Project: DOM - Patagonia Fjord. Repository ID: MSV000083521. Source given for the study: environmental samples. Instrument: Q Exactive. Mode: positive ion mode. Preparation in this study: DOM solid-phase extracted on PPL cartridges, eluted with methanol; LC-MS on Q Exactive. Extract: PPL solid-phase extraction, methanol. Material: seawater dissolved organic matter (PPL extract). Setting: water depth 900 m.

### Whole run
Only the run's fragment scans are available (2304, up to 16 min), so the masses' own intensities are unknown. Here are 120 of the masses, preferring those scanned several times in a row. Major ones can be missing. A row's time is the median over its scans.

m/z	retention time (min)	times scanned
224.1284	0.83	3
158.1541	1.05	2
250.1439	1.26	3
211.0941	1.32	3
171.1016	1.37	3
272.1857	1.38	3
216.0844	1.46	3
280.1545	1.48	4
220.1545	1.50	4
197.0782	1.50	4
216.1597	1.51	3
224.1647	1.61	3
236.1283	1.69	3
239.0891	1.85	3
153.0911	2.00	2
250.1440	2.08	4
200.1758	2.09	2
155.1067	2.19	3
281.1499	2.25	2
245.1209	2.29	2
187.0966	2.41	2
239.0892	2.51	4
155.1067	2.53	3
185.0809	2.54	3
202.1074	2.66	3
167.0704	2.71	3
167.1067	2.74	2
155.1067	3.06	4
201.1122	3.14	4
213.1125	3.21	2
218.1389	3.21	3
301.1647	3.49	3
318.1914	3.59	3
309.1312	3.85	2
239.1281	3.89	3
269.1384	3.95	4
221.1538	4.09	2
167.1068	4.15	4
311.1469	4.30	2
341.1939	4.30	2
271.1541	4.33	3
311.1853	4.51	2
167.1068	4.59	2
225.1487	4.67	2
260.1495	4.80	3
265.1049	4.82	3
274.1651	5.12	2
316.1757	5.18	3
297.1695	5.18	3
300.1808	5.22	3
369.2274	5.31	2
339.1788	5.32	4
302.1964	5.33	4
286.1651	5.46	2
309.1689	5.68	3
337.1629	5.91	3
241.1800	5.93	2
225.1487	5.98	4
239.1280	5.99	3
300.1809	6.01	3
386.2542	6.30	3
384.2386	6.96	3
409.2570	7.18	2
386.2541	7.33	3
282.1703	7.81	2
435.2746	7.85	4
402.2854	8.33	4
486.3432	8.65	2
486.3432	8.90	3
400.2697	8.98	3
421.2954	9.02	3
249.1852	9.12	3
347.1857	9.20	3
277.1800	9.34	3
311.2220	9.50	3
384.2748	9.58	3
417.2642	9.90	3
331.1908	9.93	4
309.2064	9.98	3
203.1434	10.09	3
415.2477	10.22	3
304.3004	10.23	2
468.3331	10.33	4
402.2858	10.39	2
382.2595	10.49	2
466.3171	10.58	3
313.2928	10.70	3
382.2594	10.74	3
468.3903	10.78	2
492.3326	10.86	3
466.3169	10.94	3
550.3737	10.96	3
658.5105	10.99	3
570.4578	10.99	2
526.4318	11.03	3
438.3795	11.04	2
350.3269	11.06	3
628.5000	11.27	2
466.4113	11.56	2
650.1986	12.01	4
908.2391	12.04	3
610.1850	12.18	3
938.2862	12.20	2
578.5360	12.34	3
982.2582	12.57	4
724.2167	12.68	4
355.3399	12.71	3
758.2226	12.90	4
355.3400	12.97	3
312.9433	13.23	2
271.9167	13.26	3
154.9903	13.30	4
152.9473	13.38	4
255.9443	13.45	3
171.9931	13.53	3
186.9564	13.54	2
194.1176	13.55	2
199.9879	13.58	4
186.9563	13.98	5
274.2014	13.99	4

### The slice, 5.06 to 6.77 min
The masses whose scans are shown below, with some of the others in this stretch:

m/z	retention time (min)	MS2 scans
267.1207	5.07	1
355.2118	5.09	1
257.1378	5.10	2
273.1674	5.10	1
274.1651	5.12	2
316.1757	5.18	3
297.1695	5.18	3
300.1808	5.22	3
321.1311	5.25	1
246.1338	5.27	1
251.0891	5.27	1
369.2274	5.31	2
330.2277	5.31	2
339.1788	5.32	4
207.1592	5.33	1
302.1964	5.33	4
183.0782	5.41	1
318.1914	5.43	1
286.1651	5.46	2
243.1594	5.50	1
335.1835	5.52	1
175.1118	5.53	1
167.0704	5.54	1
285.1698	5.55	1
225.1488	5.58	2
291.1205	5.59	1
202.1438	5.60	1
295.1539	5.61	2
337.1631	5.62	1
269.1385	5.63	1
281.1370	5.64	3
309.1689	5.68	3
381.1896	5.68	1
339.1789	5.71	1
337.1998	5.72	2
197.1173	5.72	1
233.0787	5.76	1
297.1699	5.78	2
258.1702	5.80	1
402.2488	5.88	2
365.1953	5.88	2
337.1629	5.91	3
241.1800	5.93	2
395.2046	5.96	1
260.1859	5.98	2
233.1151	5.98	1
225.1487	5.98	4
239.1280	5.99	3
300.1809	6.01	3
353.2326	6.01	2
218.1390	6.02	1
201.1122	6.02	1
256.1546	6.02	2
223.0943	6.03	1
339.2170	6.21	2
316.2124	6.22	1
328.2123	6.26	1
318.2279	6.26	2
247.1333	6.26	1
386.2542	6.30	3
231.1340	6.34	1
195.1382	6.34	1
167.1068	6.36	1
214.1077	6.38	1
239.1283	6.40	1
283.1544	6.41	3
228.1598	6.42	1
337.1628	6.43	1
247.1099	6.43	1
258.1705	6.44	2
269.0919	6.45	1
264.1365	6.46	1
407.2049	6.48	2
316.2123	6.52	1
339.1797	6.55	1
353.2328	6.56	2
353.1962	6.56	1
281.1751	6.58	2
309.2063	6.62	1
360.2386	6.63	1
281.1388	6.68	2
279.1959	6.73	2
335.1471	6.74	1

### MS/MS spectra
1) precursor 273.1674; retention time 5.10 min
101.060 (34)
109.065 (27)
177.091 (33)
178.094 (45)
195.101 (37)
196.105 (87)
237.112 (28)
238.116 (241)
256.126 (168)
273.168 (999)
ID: Ion formula C12H26NaO5+; adduct and structure open. This ion alone may not settle the call.

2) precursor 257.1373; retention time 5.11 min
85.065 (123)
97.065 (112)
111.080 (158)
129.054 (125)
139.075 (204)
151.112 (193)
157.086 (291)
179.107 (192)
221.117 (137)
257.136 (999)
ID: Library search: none. Tentative formulas, best first: C11H22NaO5+ 0.13. Fragments with one fitting formula: 157.086 C8H13O3+, 151.112 C10H15O+, 129.054 C6H9O3+, 111.080 C7H11O+, 97.065 C6H9O+, 85.065 C5H9O+.

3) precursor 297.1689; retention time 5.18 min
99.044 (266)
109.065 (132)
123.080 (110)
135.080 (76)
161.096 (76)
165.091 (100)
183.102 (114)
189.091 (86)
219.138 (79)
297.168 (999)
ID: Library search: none. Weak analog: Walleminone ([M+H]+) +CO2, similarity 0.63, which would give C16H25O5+. Tentative formulas, best first: C16H25O5+ 0.81. Under C16H25O5+: assigned product ions: 219.138 C14H19O2+, 183.102 C10H15O3+, 165.091 C10H13O2+, 161.096 C11H13O+, 109.065 C7H9O+, 99.044 C5H7O2+.

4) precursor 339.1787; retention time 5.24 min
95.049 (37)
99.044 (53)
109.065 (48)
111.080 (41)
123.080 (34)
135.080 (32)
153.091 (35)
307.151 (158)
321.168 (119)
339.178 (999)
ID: Best ion formula, uncertain: C16H28NaO6+. (p = 0.74).
Fragment ions: 95.049: C6H7O+ | 99.044: C5H7O2+ | 109.065: C7H9O+ | 111.080: C7H11O+ | 153.091: C9H13O2+ | 307.151: C15H24NaO5+ (loss of CH4O) | 321.168: C16H26NaO5+ (loss of H2O) | 339.178: precursor

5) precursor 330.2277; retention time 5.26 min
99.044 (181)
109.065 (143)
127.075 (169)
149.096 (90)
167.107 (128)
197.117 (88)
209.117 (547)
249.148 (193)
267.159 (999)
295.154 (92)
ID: Likely formula C17H28O5 ([M+NH4]+, ion C17H32NO5+). (p = 0.82).
Structure candidates for C17H28O5 [M+NH4]+, most likely first: Arteether, CCOC1OC2OC3(C)CCC4C(C)CCC(C1C)C24OO3 22% | something else 78%
Fragment ions: 99.044: C5H7O2+ | 109.065: C7H9O+ | 127.075: C7H11O2+ | 167.107: C10H15O2+ | 197.117: C11H17O3+ | 249.148: C15H21O3+ | 267.159: C15H23O4+

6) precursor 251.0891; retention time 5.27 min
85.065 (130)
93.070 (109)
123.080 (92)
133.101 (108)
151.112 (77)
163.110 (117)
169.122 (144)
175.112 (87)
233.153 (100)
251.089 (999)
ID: Likely formula C11H16O5 ([M+Na]+, ion C11H16NaO5+). (p = 0.90).
Fragment ions: 85.065: C5H9O+ | 93.070: C7H9+ | 163.110: C9H16NaO+ (loss of C2O4) | 251.089: precursor

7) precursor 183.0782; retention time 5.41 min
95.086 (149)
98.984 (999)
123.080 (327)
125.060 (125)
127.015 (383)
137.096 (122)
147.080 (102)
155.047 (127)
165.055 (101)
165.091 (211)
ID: [M+H]+ of C6H15O4P; probably Triethyl phosphate, CCOP(=O)(OCC)OCC or a near isomer. (p = 0.73).
Structure candidates for C6H15O4P [M+H]+, most likely first: Triethyl phosphate, CCOP(=O)(OCC)OCC 49% | something else 51%
Fragment ions: 98.984: H4O4P+ (loss of C6H12) | 127.015: C2H8O4P+ (loss of C4H8) | 155.047: C4H12O4P+ (loss of C2H4)

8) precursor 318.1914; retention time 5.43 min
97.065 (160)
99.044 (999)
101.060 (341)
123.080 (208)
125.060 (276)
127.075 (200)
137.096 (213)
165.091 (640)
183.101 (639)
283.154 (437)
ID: Likely formula C15H24O6 ([M+NH4]+, ion C15H28NO6+). (p = 0.87).
Fragment ions: 97.065: C6H9O+ | 99.044: C5H7O2+ | 101.060: C5H9O2+ | 125.060: C7H9O2+ | 127.075: C7H11O2+ | 137.096: C9H13O+ | 165.091: C10H13O2+ | 183.101: C10H15O3+ | 283.154: C15H23O5+ (loss of H2O + NH3)

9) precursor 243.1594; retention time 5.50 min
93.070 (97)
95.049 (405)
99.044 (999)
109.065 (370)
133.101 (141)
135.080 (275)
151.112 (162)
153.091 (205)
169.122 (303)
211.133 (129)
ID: Likely formula C13H22O4 ([M+H]+, ion C13H23O4+). (p = 0.77).
Structure candidates for C13H22O4 [M+H]+, most likely first: methyl 8,11-dioxododecanoate, COC(=O)CCCCCCC(=O)CCC(C)=O 15% | something else 85%
Fragment ions: 93.070: C7H9+ | 95.049: C6H7O+ | 99.044: C5H7O2+ | 109.065: C7H9O+ | 151.112: C10H15O+ (loss of C3H8O3) | 153.091: C9H13O2+ (loss of C4H10O2) | 169.122: C10H17O2+ (loss of C3H6O2) | 211.133: C12H19O3+ (loss of CH4O)

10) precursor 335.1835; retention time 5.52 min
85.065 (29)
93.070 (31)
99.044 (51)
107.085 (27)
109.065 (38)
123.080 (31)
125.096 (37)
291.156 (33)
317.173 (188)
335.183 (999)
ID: Best ion formula, uncertain: C17H28NaO5+. The call may need more than this one scan. (p = 0.66).
Fragment ions: 85.065: C5H9O+ | 93.070: C7H9+ | 99.044: C5H7O2+ | 107.085: C8H11+ | 109.065: C7H9O+ | 291.156: C15H24NaO4+ (loss of C2H4O) | 317.173: C17H26NaO4+ (loss of H2O) | 335.183: precursor

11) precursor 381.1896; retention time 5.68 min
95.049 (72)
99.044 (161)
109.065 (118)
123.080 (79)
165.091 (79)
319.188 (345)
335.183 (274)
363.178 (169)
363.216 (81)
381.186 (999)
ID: Best ion formula, uncertain: C20H29O7+. The call may need more than this one scan. (p = 0.55).
Fragment ions: 95.049: C6H7O+ | 99.044: C5H7O2+ | 109.065: C7H9O+ | 165.091: C10H13O2+

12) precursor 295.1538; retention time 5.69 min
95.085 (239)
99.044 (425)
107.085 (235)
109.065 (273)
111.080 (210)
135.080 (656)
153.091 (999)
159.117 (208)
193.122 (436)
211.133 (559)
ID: Best ion formula, uncertain: C16H23O5+. This scan alone may not settle the call. (p = 0.86).
Fragment ions: 95.085: C7H11+ | 99.044: C5H7O2+ | 107.085: C8H11+ | 109.065: C7H9O+ | 111.080: C7H11O+ | 153.091: C9H13O2+ | 159.117: C12H15+ | 193.122: C12H17O2+ | 211.133: C12H19O3+ (loss of C4H4O2)

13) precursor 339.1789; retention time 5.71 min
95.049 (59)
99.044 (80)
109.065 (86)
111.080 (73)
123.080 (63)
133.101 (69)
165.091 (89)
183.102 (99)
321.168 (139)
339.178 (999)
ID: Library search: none. Tentative formulas, best first: C12H28N4O5P+ 0.59; C16H28NaO6+ 0.10. Top candidate: [M+H]+ of C12H27N4O5P. Under C12H28N4O5P+: assigned product ions: 321.168 C12H26N4O4P+, 109.065 C7H9O+, 99.044 C5H7O2+, 95.049 C6H7O+. Mass differences fit H2O to 321.168.

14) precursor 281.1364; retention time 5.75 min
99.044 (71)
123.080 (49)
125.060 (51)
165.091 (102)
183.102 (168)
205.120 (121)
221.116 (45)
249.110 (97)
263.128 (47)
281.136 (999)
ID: Likely formula C13H22O5 ([M+Na]+, ion C13H22NaO5+). (p = 0.77).
Fragment ions: 99.044: C5H7O2+ | 125.060: C7H9O2+ | 165.091: C10H13O2+ | 183.102: C10H15O3+ (loss of C3H7NaO2) | 205.120: C11H18NaO2+ (loss of C2H4O3) | 249.110: C12H18NaO4+ (loss of CH4O) | 281.136: precursor

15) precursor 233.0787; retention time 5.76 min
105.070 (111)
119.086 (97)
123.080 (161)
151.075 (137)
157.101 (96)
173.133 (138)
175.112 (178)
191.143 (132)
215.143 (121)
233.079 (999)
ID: Ion formula C11H14NaO4+; adduct and structure open. (p = 0.98). Class: Benzene and substituted derivatives. This ion alone may not settle the call.
Fragment ions: 105.070: C8H9+ | 119.086: C9H11+ | 151.075: C9H11O2+ (loss of C2H3NaO2) | 233.079: precursor

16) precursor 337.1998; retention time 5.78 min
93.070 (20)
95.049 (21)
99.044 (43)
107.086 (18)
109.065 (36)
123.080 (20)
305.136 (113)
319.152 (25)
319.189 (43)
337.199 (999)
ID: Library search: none. Formula: undetermined. Mass differences fit H2O to 319.189. Fragments with one fitting formula: 109.065 C7H9O+, 107.086 C8H11+, 99.044 C5H7O2+, 95.049 C6H7O+, 93.070 C7H9+.

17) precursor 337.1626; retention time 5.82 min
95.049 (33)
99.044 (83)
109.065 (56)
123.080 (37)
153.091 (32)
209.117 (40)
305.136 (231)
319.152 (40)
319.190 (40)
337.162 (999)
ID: Likely formula C16H26O6 ([M+Na]+, ion C16H26NaO6+). This scan alone may not settle the call. (p = 0.90).
Fragment ions: 95.049: C6H7O+ | 99.044: C5H7O2+ | 109.065: C7H9O+ | 153.091: C9H13O2+ | 209.117: C12H17O3+ | 305.136: C15H22NaO5+ (loss of CH4O) | 319.152: C16H24NaO5+ (loss of H2O) | 337.162: precursor

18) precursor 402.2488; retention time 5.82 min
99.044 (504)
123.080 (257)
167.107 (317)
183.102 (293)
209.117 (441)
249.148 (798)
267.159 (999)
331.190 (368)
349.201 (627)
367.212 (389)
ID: Likely formula C20H32O7 ([M+NH4]+, ion C20H36NO7+). (p = 0.85).
Fragment ions: 99.044: C5H7O2+ | 167.107: C10H15O2+ | 183.102: C10H15O3+ | 209.117: C12H17O3+ | 267.159: C15H23O4+ | 331.190: C20H27O4+ | 349.201: C20H29O5+ (loss of 2 H2O + NH3) | 367.212: C20H31O6+ (loss of H2O + NH3)

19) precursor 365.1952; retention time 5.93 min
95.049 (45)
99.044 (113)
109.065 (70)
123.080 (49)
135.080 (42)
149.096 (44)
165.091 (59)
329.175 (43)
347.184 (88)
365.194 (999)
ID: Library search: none. Tentative formulas, best first: C20H29O6+ 0.89. Top candidate: [M+H]+ of C20H28O6. Under C20H29O6+: assigned product ions: 347.184 C20H27O5+, 329.175 C20H25O4+, 165.091 C10H13O2+, 109.065 C7H9O+, 99.044 C5H7O2+, 95.049 C6H7O+. Mass differences fit H2O to 347.184, 2 H2O to 329.175.

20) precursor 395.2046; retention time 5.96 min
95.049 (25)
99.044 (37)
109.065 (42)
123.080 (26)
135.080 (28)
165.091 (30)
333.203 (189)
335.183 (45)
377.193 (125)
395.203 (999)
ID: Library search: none. Tentative formulas, best first: C19H32NaO7+ 0.83. Top candidate: [M+Na]+ of C19H32O7. Under C19H32NaO7+: peaks explained: 377.193 C19H30NaO6+, 335.183 C17H28NaO5+, 333.203 C18H30NaO4+, 165.091 C10H13O2+, 109.065 C7H9O+, 99.044 C5H7O2+, 95.049 C6H7O+. Mass differences fit H2O to 377.193, C2H4O2 to 335.183.

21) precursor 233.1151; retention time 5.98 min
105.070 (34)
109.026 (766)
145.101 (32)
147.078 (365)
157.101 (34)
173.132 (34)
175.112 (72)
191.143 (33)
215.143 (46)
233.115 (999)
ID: Likely formula C12H18O3 ([M+Na]+, ion C12H18NaO3+). (p = 0.84).
Fragment ions: 105.070: C8H9+ | 109.026: C4H6NaO2+ | 147.078: C8H12NaO+ (loss of C4H6O2) | 157.101: C12H13+ | 175.112: C12H15O+ | 233.115: precursor

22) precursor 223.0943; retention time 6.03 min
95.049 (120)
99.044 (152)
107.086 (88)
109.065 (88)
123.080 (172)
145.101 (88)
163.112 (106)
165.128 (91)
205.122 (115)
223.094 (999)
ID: Likely formula C10H16O4 ([M+Na]+, ion C10H16NaO4+). This scan alone may not settle the call. (p = 0.73).
Fragment ions: 95.049: C6H7O+ | 99.044: C5H7O2+ | 107.086: C8H11+ | 109.065: C7H9O+ | 223.094: precursor

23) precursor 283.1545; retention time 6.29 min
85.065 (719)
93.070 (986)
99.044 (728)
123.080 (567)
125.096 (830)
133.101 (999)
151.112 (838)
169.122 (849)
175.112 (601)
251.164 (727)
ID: Ion formula C15H23O5+; adduct and structure open. (p = 1.00).
Fragment ions: 85.065: C5H9O+ | 93.070: C7H9+ | 99.044: C5H7O2+ | 151.112: C10H15O+ | 169.122: C10H17O2+ | 175.112: C12H15O+

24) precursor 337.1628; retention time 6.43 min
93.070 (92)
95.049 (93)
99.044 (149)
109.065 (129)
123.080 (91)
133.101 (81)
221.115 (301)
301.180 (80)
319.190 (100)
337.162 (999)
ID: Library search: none. Tentative formulas, best first: C16H26NaO6+ 0.32. Fragments with one fitting formula: 109.065 C7H9O+, 99.044 C5H7O2+, 95.049 C6H7O+, 93.070 C7H9+.

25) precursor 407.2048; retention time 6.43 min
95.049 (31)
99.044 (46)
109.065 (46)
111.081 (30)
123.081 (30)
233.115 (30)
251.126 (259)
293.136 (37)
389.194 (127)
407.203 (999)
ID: Likely formula C20H32O7 ([M+Na]+, ion C20H32NaO7+). This scan alone may not settle the call. (p = 0.85).
Fragment ions: 95.049: C6H7O+ | 99.044: C5H7O2+ | 109.065: C7H9O+ | 111.081: C7H11O+ | 233.115: C12H18NaO3+ | 251.126: C12H20NaO4+ | 293.136: C14H22NaO5+ | 389.194: C20H30NaO6+ (loss of H2O) | 407.203: precursor

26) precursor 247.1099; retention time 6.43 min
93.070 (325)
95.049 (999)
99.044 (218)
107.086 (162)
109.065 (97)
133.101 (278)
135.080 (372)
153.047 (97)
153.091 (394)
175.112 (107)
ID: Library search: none. Tentative formulas, best first: C11H20O4P+ 0.33. Fragments with one fitting formula: 109.065 C7H9O+, 107.086 C8H11+, 99.044 C5H7O2+, 95.049 C6H7O+, 93.070 C7H9+.

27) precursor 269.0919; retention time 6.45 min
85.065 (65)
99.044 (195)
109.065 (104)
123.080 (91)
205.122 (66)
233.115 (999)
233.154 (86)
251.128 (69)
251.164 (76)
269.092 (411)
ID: Likely formula C12H19ClO3 ([M+Na]+, ion C12H19ClNaO3+). This ion alone may not settle the call. (p = 0.84).
Fragment ions: 85.065: C5H9O+ | 99.044: C5H7O2+ | 109.065: C7H9O+ | 233.115: C12H18NaO3+ (loss of HCl) | 269.092: precursor

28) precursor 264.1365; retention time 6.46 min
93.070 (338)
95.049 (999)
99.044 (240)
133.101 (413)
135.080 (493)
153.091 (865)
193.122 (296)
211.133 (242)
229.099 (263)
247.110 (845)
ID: Appears at about the same time as scan 27, and together they fit one molecule, C12H19ClO3, as [M+Na]+ there and [M+NH4]+ here. Going by this scan only: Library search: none. Tentative formulas, best first: C11H23NO4P+ 0.08. Mass differences fit NH3 to 247.110, H2O + NH3 to 229.099. Fragments with one fitting formula: 99.044 C5H7O2+, 95.049 C6H7O+, 93.070 C7H9+.

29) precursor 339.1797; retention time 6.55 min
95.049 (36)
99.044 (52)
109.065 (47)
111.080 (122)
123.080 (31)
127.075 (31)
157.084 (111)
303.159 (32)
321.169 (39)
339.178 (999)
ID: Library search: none. Formula: undetermined. Mass differences fit H2O to 321.169, 2 H2O to 303.159. Fragments with one fitting formula: 127.075 C7H11O2+, 111.080 C7H11O+, 109.065 C7H9O+, 99.044 C5H7O2+, 95.049 C6H7O+.

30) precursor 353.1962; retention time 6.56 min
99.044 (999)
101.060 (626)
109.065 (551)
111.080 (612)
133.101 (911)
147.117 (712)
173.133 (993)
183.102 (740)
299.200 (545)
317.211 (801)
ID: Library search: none. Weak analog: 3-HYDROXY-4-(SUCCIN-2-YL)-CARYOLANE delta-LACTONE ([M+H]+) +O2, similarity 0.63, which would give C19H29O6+. Tentative formulas, best first: C19H29O6+ 0.66. Under C19H29O6+: fragments: 183.102 C10H15O3+, 173.133 C13H17+, 147.117 C11H15+, 111.080 C7H11O+, 109.065 C7H9O+, 101.060 C5H9O2+, 99.044 C5H7O2+. Mass differences fit C6H12O6 to 173.133.

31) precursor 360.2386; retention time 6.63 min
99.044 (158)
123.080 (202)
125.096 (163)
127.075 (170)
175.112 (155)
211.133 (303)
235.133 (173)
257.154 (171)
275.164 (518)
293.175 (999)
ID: Likely formula C18H30O6 ([M+NH4]+, ion C18H34NO6+). (p = 0.99).
Fragment ions: 99.044: C5H7O2+ | 127.075: C7H11O2+ | 175.112: C12H15O+ | 211.133: C12H19O3+ | 257.154: C17H21O2+ | 275.164: C17H23O3+ | 293.175: C17H25O4+

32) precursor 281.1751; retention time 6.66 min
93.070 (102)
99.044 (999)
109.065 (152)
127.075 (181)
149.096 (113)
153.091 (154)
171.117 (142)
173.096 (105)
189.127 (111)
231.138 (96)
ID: Likely formula C16H24O4 ([M+H]+, ion C16H25O4+). (p = 0.82).
Fragment ions: 93.070: C7H9+ | 99.044: C5H7O2+ | 109.065: C7H9O+ | 127.075: C7H11O2+ | 153.091: C9H13O2+ | 171.117: C13H15+ | 189.127: C13H17O+ (loss of C3H8O3) | 231.138: C15H19O2+

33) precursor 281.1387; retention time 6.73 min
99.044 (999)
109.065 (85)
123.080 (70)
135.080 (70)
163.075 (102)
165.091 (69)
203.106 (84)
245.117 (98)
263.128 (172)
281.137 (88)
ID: Ion formula C15H21O5+; adduct and structure open. (p = 1.00).
Fragment ions: 99.044: C5H7O2+ | 109.065: C7H9O+ | 163.075: C10H11O2+ | 165.091: C10H13O2+ | 203.106: C13H15O2+ (loss of C2H6O3) | 245.117: C15H17O3+ (loss of 2 H2O) | 263.128: C15H19O4+ (loss of H2O) | 281.137: precursor

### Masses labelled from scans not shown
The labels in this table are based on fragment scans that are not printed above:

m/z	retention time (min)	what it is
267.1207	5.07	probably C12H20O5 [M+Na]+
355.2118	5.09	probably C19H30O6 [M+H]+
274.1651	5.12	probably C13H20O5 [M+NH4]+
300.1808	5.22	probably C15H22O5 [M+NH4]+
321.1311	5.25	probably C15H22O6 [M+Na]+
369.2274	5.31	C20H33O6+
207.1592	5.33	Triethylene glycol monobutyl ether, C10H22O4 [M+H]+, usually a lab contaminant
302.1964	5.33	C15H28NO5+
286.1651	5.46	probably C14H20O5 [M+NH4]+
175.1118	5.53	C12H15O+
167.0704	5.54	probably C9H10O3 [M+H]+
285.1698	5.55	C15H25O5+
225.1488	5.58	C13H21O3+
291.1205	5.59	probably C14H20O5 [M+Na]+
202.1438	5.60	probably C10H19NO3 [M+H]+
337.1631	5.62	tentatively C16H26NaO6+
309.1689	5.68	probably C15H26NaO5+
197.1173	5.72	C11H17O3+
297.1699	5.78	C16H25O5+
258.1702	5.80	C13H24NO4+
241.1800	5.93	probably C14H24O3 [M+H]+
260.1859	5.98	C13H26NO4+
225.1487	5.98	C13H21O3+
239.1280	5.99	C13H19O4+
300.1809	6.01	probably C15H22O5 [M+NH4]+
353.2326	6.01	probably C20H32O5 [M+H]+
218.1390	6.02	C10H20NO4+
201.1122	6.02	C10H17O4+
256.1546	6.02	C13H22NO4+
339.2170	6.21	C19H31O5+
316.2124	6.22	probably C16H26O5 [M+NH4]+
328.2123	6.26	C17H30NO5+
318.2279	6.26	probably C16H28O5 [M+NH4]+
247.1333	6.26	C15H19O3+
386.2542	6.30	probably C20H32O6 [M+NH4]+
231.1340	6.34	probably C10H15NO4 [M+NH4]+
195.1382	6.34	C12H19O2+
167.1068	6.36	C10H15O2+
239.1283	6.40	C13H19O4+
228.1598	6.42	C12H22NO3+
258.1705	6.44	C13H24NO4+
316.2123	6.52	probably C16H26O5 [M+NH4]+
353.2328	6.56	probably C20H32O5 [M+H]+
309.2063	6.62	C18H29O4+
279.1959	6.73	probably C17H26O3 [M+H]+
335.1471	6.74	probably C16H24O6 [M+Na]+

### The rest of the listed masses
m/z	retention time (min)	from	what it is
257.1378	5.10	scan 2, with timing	probably [M+H]+ of the molecule that gives 274.1651 (C13H20O5)
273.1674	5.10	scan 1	probably C12H26NaO5+
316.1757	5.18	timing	probably [M+NH4]+ of the molecule that gives 321.1311 (C15H22O6)
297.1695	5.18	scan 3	not assigned
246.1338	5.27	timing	probably [M+NH4]+ of the molecule that gives 251.0891 (C11H16O5)
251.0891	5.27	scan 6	probably C11H16O5 [M+Na]+
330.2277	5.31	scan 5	probably C17H28O5 [M+NH4]+
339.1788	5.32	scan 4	tentatively C16H28NaO6+
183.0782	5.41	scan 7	likely Triethyl phosphate or an isomer, C6H15O4P [M+H]+, usually a lab contaminant
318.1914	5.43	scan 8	probably C15H24O6 [M+NH4]+
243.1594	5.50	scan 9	probably C13H22O4 [M+H]+
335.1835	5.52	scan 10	tentatively C17H28NaO5+
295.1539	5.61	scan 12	tentatively C16H23O5+
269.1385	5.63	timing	probably [M+H]+ of the molecule that gives 291.1205 (C14H20O5)
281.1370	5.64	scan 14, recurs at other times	probably C13H22O5 [M+Na]+ (perhaps background, or a peak's tail)
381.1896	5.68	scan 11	tentatively C20H29O7+
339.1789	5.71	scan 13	not assigned
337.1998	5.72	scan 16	not assigned
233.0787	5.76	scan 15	probably C11H14NaO4+
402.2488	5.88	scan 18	probably C20H32O7 [M+NH4]+
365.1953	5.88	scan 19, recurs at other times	not assigned (perhaps background, or a peak's tail)
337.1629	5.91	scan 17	probably C16H26O6 [M+Na]+
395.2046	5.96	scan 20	not assigned
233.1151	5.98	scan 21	probably C12H18O3 [M+Na]+
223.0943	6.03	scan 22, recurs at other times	probably C10H16O4 [M+Na]+ (perhaps background, or a peak's tail)
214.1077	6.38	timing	probably [M+H]+ of the molecule that gives 231.1340 (C10H15NO4)
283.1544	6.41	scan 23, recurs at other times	C15H23O5+ (perhaps background, or a peak's tail)
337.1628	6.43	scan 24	not assigned
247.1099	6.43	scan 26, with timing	probably [M+H]+ of the molecule that gives 269.0919 (C12H19ClO3)
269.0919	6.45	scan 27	probably C12H19ClO3 [M+Na]+
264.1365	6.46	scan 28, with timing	probably [M+NH4]+ of the molecule that gives 269.0919 (C12H19ClO3)
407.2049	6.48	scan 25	probably C20H32O7 [M+Na]+
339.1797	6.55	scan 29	not assigned
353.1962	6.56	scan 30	not assigned
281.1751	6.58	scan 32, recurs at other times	probably C16H24O4 [M+H]+ (perhaps background, or a peak's tail)
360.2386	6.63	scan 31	probably C18H30O6 [M+NH4]+
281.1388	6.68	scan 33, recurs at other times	C15H21O5+ (perhaps background, or a peak's tail)

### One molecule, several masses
- At 5.12 min, 2 masses probably come from one molecule, C13H20O5: 274.1651 [M+NH4]+ and 257.1378 [M+H]+.
- At 5.25 min, 2 masses probably come from one molecule, C15H22O6: 321.1311 [M+Na]+ and 316.1757 [M+NH4]+.
- At 5.27 min, 2 masses probably come from one molecule, C11H16O5: 251.0891 [M+Na]+ and 246.1338 [M+NH4]+.
- At 5.59 min, 2 masses probably come from one molecule, C14H20O5: 291.1205 [M+Na]+ and 269.1385 [M+H]+.
- At 6.34 min, 2 masses probably come from one molecule, C10H15NO4: 231.1340 [M+NH4]+ and 214.1077 [M+H]+.
- At 6.45 min, 3 masses probably come from one molecule, C12H19ClO3: 269.0919 [M+Na]+, 247.1099 [M+H]+ and 264.1365 [M+NH4]+.